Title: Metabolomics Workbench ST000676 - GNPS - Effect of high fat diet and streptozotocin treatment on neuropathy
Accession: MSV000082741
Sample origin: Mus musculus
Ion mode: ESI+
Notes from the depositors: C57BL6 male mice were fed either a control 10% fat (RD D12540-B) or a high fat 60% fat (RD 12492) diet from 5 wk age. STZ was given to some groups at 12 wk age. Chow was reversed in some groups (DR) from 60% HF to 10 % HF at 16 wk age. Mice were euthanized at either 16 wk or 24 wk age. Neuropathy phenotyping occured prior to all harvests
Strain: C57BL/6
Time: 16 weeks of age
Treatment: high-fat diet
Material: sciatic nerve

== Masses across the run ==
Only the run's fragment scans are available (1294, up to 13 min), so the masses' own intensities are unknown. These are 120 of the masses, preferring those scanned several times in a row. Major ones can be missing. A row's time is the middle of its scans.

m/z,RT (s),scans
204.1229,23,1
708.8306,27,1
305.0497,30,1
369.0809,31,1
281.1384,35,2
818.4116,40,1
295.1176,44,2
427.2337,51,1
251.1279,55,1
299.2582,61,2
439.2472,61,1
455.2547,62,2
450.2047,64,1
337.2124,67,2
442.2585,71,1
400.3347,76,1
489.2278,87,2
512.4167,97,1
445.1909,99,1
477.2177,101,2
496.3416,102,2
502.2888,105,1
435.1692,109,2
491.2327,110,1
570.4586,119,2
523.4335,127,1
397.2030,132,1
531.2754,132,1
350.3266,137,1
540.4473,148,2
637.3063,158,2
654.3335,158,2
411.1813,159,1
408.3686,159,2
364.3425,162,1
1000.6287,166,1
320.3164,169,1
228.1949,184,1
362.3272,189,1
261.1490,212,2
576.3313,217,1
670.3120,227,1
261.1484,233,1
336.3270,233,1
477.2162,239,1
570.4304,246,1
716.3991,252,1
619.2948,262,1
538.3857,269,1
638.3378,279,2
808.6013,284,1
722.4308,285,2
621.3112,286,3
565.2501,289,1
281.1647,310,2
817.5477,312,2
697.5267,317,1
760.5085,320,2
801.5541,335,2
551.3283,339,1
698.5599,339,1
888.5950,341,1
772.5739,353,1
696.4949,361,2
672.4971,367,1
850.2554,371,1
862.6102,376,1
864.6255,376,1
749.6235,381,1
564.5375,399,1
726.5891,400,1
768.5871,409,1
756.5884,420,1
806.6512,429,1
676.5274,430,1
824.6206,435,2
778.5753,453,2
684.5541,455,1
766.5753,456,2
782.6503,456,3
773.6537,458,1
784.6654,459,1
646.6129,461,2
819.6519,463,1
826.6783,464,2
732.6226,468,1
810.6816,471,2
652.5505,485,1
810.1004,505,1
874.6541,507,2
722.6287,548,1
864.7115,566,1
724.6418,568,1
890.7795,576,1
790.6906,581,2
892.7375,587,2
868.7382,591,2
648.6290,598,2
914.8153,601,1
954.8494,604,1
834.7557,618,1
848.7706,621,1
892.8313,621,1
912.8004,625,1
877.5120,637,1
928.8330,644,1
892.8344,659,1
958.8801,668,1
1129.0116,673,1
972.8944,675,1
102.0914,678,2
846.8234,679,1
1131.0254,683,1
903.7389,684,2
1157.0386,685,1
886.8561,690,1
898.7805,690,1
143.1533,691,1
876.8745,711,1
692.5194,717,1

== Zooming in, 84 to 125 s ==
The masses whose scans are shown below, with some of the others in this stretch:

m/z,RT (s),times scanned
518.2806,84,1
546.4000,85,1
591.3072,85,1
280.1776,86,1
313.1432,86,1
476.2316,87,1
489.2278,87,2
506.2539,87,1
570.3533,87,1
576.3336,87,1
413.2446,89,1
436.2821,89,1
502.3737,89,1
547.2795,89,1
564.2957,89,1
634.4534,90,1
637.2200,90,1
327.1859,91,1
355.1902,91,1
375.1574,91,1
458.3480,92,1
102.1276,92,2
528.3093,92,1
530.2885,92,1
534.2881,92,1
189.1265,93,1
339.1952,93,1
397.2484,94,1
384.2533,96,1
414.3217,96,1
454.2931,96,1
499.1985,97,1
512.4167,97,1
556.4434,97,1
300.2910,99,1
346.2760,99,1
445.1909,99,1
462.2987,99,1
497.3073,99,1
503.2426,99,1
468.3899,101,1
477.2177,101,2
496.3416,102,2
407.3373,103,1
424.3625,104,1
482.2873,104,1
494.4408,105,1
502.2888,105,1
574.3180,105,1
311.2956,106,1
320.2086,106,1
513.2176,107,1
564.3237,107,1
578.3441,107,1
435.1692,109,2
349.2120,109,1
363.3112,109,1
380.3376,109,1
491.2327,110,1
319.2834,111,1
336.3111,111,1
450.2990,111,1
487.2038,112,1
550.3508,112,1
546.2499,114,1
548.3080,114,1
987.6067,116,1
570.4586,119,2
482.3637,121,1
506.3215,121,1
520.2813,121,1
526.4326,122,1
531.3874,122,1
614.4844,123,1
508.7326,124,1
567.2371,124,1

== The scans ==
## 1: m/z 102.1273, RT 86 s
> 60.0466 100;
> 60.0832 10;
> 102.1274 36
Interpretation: Tentative composition C6H16N+.

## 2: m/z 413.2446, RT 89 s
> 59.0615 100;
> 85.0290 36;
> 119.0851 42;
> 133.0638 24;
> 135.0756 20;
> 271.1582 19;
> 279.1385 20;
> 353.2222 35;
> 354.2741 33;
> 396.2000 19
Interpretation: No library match. No formula scored well. Mass differences fit C2H4O2 to 353.2222. Small ions: 119.0851 C9H11+, 85.0290 C4H5O2+.

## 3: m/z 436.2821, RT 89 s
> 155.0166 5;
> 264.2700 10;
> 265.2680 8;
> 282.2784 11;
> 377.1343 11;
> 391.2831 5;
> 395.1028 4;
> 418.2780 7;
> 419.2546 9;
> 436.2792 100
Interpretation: A weak lead: CerP 21:1;O2, C21H42NO6P, [M+H]+.

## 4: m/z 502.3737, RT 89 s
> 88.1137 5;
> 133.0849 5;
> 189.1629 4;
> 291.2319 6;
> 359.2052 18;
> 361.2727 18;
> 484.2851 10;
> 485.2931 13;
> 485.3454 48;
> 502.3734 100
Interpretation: Tentatively CCCCCCCCCc1ccc(OCCOCCOCCOCCOCCOCCO)cc1 or a related isomer (C27H48O7, [M+NH4]+).
Assigned peaks:
- m/z 189.1629 C14H21+
- m/z 359.2052 C18H31O7+
- m/z 485.3454 C27H49O7+ (NH3 lost)
- m/z 502.3734 precursor
Chance of each structure for C27H48O7 [M+NH4]+:
- CCCCCCCCCc1ccc(OCCOCCOCCOCCOCCOCCO)cc1 (37%)
- CCCCCCC(C)(C)c1ccc(OCCOCCOCCOCCOCCOCCO)cc1 (5%)
- CCC(C)CCC(CC)c1ccc(OCCOCCOCCOCCOCCOCCO)cc1 (4%)
- CCCCCC(C)(CC)c1ccc(OCCOCCOCCOCCOCCOCCO)cc1 (3%)
- something else (51%)

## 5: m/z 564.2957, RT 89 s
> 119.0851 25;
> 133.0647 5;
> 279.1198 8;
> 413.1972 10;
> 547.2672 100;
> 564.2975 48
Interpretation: Tentative composition C33H42NO7+.
Assigned peaks:
- m/z 119.0851 C9H11+
- m/z 133.0647 C9H9O+
- m/z 413.1972 C24H29O6+
- m/z 547.2672 C33H39O7+ (NH3 lost)
- m/z 564.2975 precursor

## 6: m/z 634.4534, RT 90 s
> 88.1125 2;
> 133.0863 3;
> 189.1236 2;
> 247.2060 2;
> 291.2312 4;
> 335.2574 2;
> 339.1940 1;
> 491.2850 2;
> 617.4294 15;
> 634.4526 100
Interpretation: [M+NH4]+ of C33H60O10; best candidate, uncertain: Nonoxynol-9, CCCCCCCCCc1ccc(OCCOCCOCCOCCOCCOCCOCCOCCOCCO)cc1. Class: Phenol ethers.
Assigned peaks:
- m/z 133.0863 C6H13O3+
- m/z 247.2060 C17H27O+
- m/z 291.2312 C19H31O2+
- m/z 335.2574 C21H35O3+
- m/z 339.1940 C22H27O3+
- m/z 491.2850 C24H43O10+
- m/z 617.4294 C33H61O10+ (NH3 lost)
- m/z 634.4526 precursor
Chance of each structure for C33H60O10 [M+NH4]+:
- Nonoxynol-9, CCCCCCCCCc1ccc(OCCOCCOCCOCCOCCOCCOCCOCCOCCO)cc1 (54%)
- CCC(C)CCC(CC)c1ccc(OCCOCCOCCOCCOCCOCCOCCOCCOCCO)cc1 (7%)
- CCC(C)CC(C)(CC)c1ccc(OCCOCCOCCOCCOCCOCCOCCOCCOCCO)cc1 (6%)
- CCCCCCC(C)(C)c1ccc(OCCOCCOCCOCCOCCOCCOCCOCCOCCO)cc1 (4%)
- something else (29%)

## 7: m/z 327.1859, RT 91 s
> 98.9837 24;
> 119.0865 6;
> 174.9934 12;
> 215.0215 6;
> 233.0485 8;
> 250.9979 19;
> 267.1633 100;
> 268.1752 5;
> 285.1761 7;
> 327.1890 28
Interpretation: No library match. No formula scored well. Mass differences fit C2H4O2 to 267.1633. Small ions: 119.0865 C9H11+.

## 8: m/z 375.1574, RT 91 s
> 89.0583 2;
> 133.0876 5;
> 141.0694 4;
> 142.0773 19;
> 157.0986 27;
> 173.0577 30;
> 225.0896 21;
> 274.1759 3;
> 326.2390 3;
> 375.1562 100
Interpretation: C22H24NaO4+; most likely C22H24O4 as [M+Na]+. No structure assigned.
Assigned peaks:
- m/z 141.0694 C11H9+
- m/z 142.0773 C11H10+•
- m/z 173.0577 C9H10NaO2+
- m/z 375.1562 precursor

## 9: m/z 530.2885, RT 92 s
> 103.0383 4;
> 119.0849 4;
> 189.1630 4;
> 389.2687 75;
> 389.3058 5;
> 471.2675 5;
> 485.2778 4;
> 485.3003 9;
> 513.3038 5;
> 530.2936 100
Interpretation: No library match. No formula scored well. Mass differences fit C2H8NO4P to 389.2687. Small ions: 119.0849 C9H11+, 103.0383 C4H7O3+.

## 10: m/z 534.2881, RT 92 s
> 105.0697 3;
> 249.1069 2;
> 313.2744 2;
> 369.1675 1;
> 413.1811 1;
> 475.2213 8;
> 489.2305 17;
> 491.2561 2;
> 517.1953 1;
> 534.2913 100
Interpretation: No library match. No formula scored well. Mass differences fit C2H7N to 489.2305. Small ions: 105.0697 C8H9+.

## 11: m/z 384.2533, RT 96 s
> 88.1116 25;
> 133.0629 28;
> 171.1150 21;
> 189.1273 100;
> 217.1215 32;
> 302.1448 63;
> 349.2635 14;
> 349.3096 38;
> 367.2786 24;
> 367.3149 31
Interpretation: Tentative composition C24H34NO3+. This scan alone may not settle the call.

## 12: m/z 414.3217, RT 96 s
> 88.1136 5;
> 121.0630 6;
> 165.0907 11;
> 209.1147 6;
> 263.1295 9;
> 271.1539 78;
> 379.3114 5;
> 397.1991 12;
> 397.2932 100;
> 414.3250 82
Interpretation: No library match. Ranked ion formulas (unconfirmed): C23H44NO5+ 0.91. If C23H44NO5+: assigned ions: 397.2932 C23H41O5+, 271.1539 C14H23O5+, 165.0907 C10H13O2+. Mass differences fit NH3 to 397.2932.

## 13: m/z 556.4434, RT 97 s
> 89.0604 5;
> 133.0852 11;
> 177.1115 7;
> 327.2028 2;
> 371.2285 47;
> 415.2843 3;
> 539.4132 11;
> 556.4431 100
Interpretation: Likely Octaethylene glycol monododecyl ether, CCCCCCCCCCCCOCCOCCOCCOCCOCCOCCOCCOCCO or a close isomer (C28H58O9, [M+NH4]+). Class: Organooxygen compounds.
Assigned peaks:
- m/z 89.0604 C4H9O2+
- m/z 133.0852 C6H13O3+
- m/z 177.1115 C8H17O4+
- m/z 327.2028 C14H31O8+
- m/z 371.2285 C16H35O9+
- m/z 539.4132 C28H59O9+ (NH3 lost)
- m/z 556.4431 precursor

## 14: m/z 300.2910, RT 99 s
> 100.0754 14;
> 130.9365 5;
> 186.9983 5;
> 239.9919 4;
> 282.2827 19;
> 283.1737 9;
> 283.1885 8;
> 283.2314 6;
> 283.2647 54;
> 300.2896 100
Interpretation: C18H38NO2+; most likely C18H37NO2 as [M+H]+. No structure assigned.
Assigned peaks:
- m/z 100.0754 C5H10NO+
- m/z 283.2647 C18H35O2+ (NH3 lost)
- m/z 300.2896 precursor
Chance of each structure for C18H37NO2 [M+H]+:
- Palmitoylethanolamide, CCCCCCCCCCCCCCCC(=O)NCCO (7%)
- something else (93%)

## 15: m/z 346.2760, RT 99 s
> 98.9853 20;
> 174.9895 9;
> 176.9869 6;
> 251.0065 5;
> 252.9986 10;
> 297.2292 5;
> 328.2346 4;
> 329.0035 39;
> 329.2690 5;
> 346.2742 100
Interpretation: Tentative composition C22H36NO2+. This scan alone may not settle the call.

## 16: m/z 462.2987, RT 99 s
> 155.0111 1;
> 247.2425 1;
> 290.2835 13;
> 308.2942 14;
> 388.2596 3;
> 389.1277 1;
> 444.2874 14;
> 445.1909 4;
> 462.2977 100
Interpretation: Tentative composition C23H45NO6P+. This spectrum alone may not be enough to confirm it.
Assigned peaks:
- m/z 155.0111 C3H8O5P+
- m/z 247.2425 C18H31+
- m/z 290.2835 C20H36N+
- m/z 308.2942 C20H38NO+
- m/z 388.2596 C20H39NO4P+ (C3H6O2 lost)
- m/z 444.2874 C23H43NO5P+ (H2O lost)
- m/z 462.2977 precursor

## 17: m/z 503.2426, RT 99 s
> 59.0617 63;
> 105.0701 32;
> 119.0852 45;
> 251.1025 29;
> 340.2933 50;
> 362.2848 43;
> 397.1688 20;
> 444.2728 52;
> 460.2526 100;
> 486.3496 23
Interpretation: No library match. No formula scored well. Small ions: 119.0852 C9H11+, 105.0701 C8H9+.

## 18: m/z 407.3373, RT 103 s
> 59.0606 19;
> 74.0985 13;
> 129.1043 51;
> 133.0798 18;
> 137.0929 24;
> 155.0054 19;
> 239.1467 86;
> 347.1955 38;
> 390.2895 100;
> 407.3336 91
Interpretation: Tentative composition C22H47O6+. This scan alone may not settle the call.

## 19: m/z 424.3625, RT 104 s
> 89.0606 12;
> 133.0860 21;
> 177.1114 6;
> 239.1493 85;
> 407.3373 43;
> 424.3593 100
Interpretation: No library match. No formula scored well. Mass differences fit NH3 to 407.3373. Small ions: 89.0606 C4H9O2+.

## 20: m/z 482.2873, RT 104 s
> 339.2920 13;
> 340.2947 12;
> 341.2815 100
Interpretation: Tentative composition C22H45NO8P+. This scan alone may not settle the call.

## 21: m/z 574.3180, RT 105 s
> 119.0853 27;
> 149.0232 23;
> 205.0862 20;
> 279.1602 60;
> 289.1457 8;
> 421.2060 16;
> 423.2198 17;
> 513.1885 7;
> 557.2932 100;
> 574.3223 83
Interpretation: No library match. No formula scored well. Mass differences fit NH3 to 557.2932. Small ions: 119.0853 C9H11+.

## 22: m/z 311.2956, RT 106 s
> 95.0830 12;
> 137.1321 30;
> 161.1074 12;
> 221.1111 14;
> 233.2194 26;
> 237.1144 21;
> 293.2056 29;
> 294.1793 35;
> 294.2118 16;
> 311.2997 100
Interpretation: Tentative composition C20H39O2+.

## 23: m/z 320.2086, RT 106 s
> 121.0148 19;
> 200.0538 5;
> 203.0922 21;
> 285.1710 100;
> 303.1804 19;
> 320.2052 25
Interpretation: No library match. Ranked ion formulas (unconfirmed): C15H30NO6+ 0.70. If C15H30NO6+: fragment formulas: 303.1804 C15H27O6+, 285.1710 C15H25O5+, 203.0922 C9H15O5+. Mass differences fit H2O + NH3 to 285.1710.

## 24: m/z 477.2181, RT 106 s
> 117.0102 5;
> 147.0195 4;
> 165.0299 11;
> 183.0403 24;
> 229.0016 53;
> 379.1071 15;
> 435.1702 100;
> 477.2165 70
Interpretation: Tentative composition C22H39O7P2+. Class: Benzene and substituted derivatives.
Assigned peaks:
- m/z 147.0195 C5H8O3P+
- m/z 229.0016 C5H11O6P2+
- m/z 379.1071 C15H25O7P2+ (C7H14 lost)
- m/z 435.1702 C19H33O7P2+ (C3H6 lost)
- m/z 477.2165 precursor

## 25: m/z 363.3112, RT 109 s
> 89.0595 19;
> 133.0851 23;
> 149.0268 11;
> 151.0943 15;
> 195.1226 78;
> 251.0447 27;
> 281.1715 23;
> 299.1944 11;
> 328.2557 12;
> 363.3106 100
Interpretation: Tentatively 3,6,9,12-Tetraoxatetracosan-1-ol, CCCCCCCCCCCCOCCOCCOCCOCCO or a related isomer (C20H42O5, [M+H]+). This scan alone may not settle the call.
Assigned peaks:
- m/z 195.1226 C8H19O5+
- m/z 363.3106 precursor
Chance of each structure for C20H42O5 [M+H]+:
- 3,6,9,12-Tetraoxatetracosan-1-ol, CCCCCCCCCCCCOCCOCCOCCOCCO (40%)
- 2-[2-[2-[2-(4-methylundecoxy)ethoxy]ethoxy]ethoxy]ethanol, CCCCCCCC(C)CCCOCCOCCOCCOCCO (4%)
- 2-[2-[2-[2-(3-methylundecoxy)ethoxy]ethoxy]ethoxy]ethanol, CCCCCCCCC(C)CCOCCOCCOCCOCCO (4%)
- 2-[2-[2-[2-(2-methylundecoxy)ethoxy]ethoxy]ethoxy]ethanol, CCCCCCCCCC(C)COCCOCCOCCOCCO (4%)
- 2-[2-[2-(2-dodecan-2-yloxyethoxy)ethoxy]ethoxy]ethanol, CCCCCCCCCCC(C)OCCOCCOCCOCCO (4%)
- something else (44%)

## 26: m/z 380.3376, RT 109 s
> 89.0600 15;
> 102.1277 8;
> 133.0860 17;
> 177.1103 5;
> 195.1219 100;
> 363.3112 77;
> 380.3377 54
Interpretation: Elutes with scan 25, and the two masses fit one molecule, C20H42O5, as [M+H]+ there and [M+NH4]+ here. Likely 3,6,9,12-Tetraoxatetracosan-1-ol, CCCCCCCCCCCCOCCOCCOCCOCCO or a close isomer (C20H42O5, [M+NH4]+). Class: Organooxygen compounds.
Assigned peaks:
- m/z 195.1219 C8H19O5+
- m/z 363.3112 C20H43O5+ (NH3 lost)
- m/z 380.3377 precursor

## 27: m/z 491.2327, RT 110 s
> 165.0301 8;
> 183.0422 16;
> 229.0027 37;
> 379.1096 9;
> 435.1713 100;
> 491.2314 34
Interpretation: Tentative composition C23H41O7P2+. Class: Benzene and substituted derivatives.
Assigned peaks:
- m/z 165.0301 C5H10O4P+
- m/z 229.0027 C5H11O6P2+
- m/z 435.1713 C19H33O7P2+ (C4H8 lost)
- m/z 491.2314 precursor

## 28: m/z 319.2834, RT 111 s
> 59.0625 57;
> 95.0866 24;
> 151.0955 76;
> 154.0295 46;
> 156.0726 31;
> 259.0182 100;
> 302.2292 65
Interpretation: Tentative composition C18H39O4+. This scan alone may not settle the call.

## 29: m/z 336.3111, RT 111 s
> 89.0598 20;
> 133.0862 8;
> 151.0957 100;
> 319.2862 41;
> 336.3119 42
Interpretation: Likely Triethylene Glycol Monododecyl Ether, CCCCCCCCCCCCOCCOCCOCCO or a close isomer (C18H38O4, [M+NH4]+). Class: Organooxygen compounds.
Assigned peaks:
- m/z 151.0957 C6H15O4+
- m/z 319.2862 C18H39O4+ (NH3 lost)
- m/z 336.3119 precursor

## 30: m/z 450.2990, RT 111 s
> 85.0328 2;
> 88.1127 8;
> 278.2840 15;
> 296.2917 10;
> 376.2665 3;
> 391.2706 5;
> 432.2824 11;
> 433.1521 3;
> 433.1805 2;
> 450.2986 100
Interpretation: Tentative composition C22H45NO6P+. This scan alone may not settle the call.

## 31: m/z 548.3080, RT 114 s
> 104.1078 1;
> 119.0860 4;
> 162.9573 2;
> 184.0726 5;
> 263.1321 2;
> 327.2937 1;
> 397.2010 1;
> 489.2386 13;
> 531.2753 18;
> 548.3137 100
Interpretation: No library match. Ranked ion formulas (unconfirmed): C25H52KNO7P+ 0.22. Small ions: 119.0860 C9H11+.

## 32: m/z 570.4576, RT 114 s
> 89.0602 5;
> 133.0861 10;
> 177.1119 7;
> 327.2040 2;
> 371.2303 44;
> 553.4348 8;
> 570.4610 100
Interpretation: Tentative composition C29H64NO9+. This scan alone may not settle the call.

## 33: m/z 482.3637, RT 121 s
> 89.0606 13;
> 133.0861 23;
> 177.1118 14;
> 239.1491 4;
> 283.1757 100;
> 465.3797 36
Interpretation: Tentative composition C24H53NO6P+.

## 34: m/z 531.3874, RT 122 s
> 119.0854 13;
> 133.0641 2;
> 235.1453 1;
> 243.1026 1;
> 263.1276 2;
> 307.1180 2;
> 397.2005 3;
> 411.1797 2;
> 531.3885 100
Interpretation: C27H56NaO8+; most likely C27H56O8 as [M+Na]+. No structure assigned. Class: Organooxygen compounds. This ion alone may not settle the call.
Assigned peaks:
- m/z 119.0854 C9H11+
- m/z 133.0641 C9H9O+
- m/z 531.3885 precursor

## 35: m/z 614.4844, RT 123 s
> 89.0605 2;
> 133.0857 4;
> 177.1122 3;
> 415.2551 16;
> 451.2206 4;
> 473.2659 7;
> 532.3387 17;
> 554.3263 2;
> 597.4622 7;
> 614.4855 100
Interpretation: C31H68NO10+; most likely C31H64O10 as [M+NH4]+. No structure assigned.

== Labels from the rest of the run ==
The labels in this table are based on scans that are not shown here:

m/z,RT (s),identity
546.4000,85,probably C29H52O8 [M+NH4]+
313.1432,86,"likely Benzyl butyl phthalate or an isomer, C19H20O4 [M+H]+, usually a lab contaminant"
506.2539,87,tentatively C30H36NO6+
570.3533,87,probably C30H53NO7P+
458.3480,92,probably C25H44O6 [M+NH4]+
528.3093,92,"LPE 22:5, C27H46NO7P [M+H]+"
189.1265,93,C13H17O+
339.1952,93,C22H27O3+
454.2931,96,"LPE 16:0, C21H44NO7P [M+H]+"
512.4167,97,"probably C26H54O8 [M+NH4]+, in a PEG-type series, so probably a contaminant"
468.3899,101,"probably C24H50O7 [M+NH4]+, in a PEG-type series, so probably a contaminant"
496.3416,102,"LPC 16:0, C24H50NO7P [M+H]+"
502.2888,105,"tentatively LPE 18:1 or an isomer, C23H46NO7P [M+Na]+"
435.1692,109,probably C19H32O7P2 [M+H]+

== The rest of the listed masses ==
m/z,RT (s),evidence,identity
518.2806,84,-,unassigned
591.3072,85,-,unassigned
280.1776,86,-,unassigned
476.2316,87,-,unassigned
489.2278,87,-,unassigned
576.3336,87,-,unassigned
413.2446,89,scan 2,unassigned
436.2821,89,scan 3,"tentatively CerP 21:1;O2, C21H42NO6P [M+H]+"
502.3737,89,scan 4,"tentatively CCCCCCCCCc1ccc(OCCOCCOCCOCCOCCOCCO)cc1 or an isomer, C27H48O7 [M+NH4]+, usually a lab contaminant"
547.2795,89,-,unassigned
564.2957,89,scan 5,tentatively C33H42NO7+
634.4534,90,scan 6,"tentatively Nonoxynol-9, C33H60O10 [M+NH4]+, usually a lab contaminant"
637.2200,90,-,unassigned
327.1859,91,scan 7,unassigned
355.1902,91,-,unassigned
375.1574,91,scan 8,probably C22H24O4 [M+Na]+
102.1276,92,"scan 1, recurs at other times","tentatively C6H16N+ (perhaps background, or a peak's tail)"
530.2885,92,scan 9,unassigned
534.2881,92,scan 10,unassigned
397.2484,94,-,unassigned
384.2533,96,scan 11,tentatively C24H34NO3+
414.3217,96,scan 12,unassigned
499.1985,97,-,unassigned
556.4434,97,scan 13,"likely Octaethylene glycol monododecyl ether or an isomer, C28H58O9 [M+NH4]+, usually a lab contaminant"
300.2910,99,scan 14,probably C18H37NO2 [M+H]+
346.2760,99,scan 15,tentatively C22H36NO2+
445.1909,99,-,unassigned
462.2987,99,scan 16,tentatively C23H45NO6P+
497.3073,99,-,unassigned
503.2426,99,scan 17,unassigned
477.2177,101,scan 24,tentatively C22H39O7P2+
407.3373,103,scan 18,tentatively C22H47O6+
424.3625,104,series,"likely an ethoxylated polymer, in a series with steps of C2H4O"
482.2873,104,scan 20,tentatively C22H45NO8P+
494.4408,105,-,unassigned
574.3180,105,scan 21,unassigned
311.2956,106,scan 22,tentatively C20H39O2+
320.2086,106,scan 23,unassigned
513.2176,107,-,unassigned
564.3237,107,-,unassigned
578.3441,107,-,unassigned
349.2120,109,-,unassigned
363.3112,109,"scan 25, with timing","probably [M+H]+ of the molecule that gives 380.3376 (likely 3,6,9,12-Tetraoxatetracosan-1-ol or an isomer), usually a lab contaminant"
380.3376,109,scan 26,"likely 3,6,9,12-Tetraoxatetracosan-1-ol or an isomer, C20H42O5 [M+NH4]+, usually a lab contaminant"
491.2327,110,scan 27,tentatively C23H41O7P2+
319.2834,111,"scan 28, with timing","probably [M+H]+ of the molecule that gives 336.3111 (likely Triethylene Glycol Monododecyl Ether or an isomer), usually a lab contaminant"
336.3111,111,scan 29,"likely Triethylene Glycol Monododecyl Ether or an isomer, C18H38O4 [M+NH4]+, usually a lab contaminant"
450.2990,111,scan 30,tentatively C22H45NO6P+
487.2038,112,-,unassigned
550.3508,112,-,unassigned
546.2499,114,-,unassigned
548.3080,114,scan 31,unassigned
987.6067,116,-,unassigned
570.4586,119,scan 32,tentatively C29H64NO9+
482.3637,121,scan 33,tentatively C24H53NO6P+
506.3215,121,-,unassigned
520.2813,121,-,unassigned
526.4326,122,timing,probably [M+NH4]+ of the molecule that gives 531.3874 (C27H56O8)
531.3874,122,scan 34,probably C27H56O8 [M+Na]+
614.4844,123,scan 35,probably C31H64O10 [M+NH4]+
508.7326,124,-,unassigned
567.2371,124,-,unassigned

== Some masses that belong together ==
- At 109 s, 2 masses probably come from one molecule, likely 3,6,9,12-Tetraoxatetracosan-1-ol or an isomer (C20H42O5), usually a lab contaminant: 380.3376 [M+NH4]+ and 363.3112 [M+H]+.
- At 111 s, 2 masses probably come from one molecule, likely Triethylene Glycol Monododecyl Ether or an isomer (C18H38O4), usually a lab contaminant: 336.3111 [M+NH4]+ and 319.2834 [M+H]+.
- At 122 s, 2 masses probably come from one molecule, C27H56O8: 531.3874 [M+Na]+ and 526.4326 [M+NH4]+.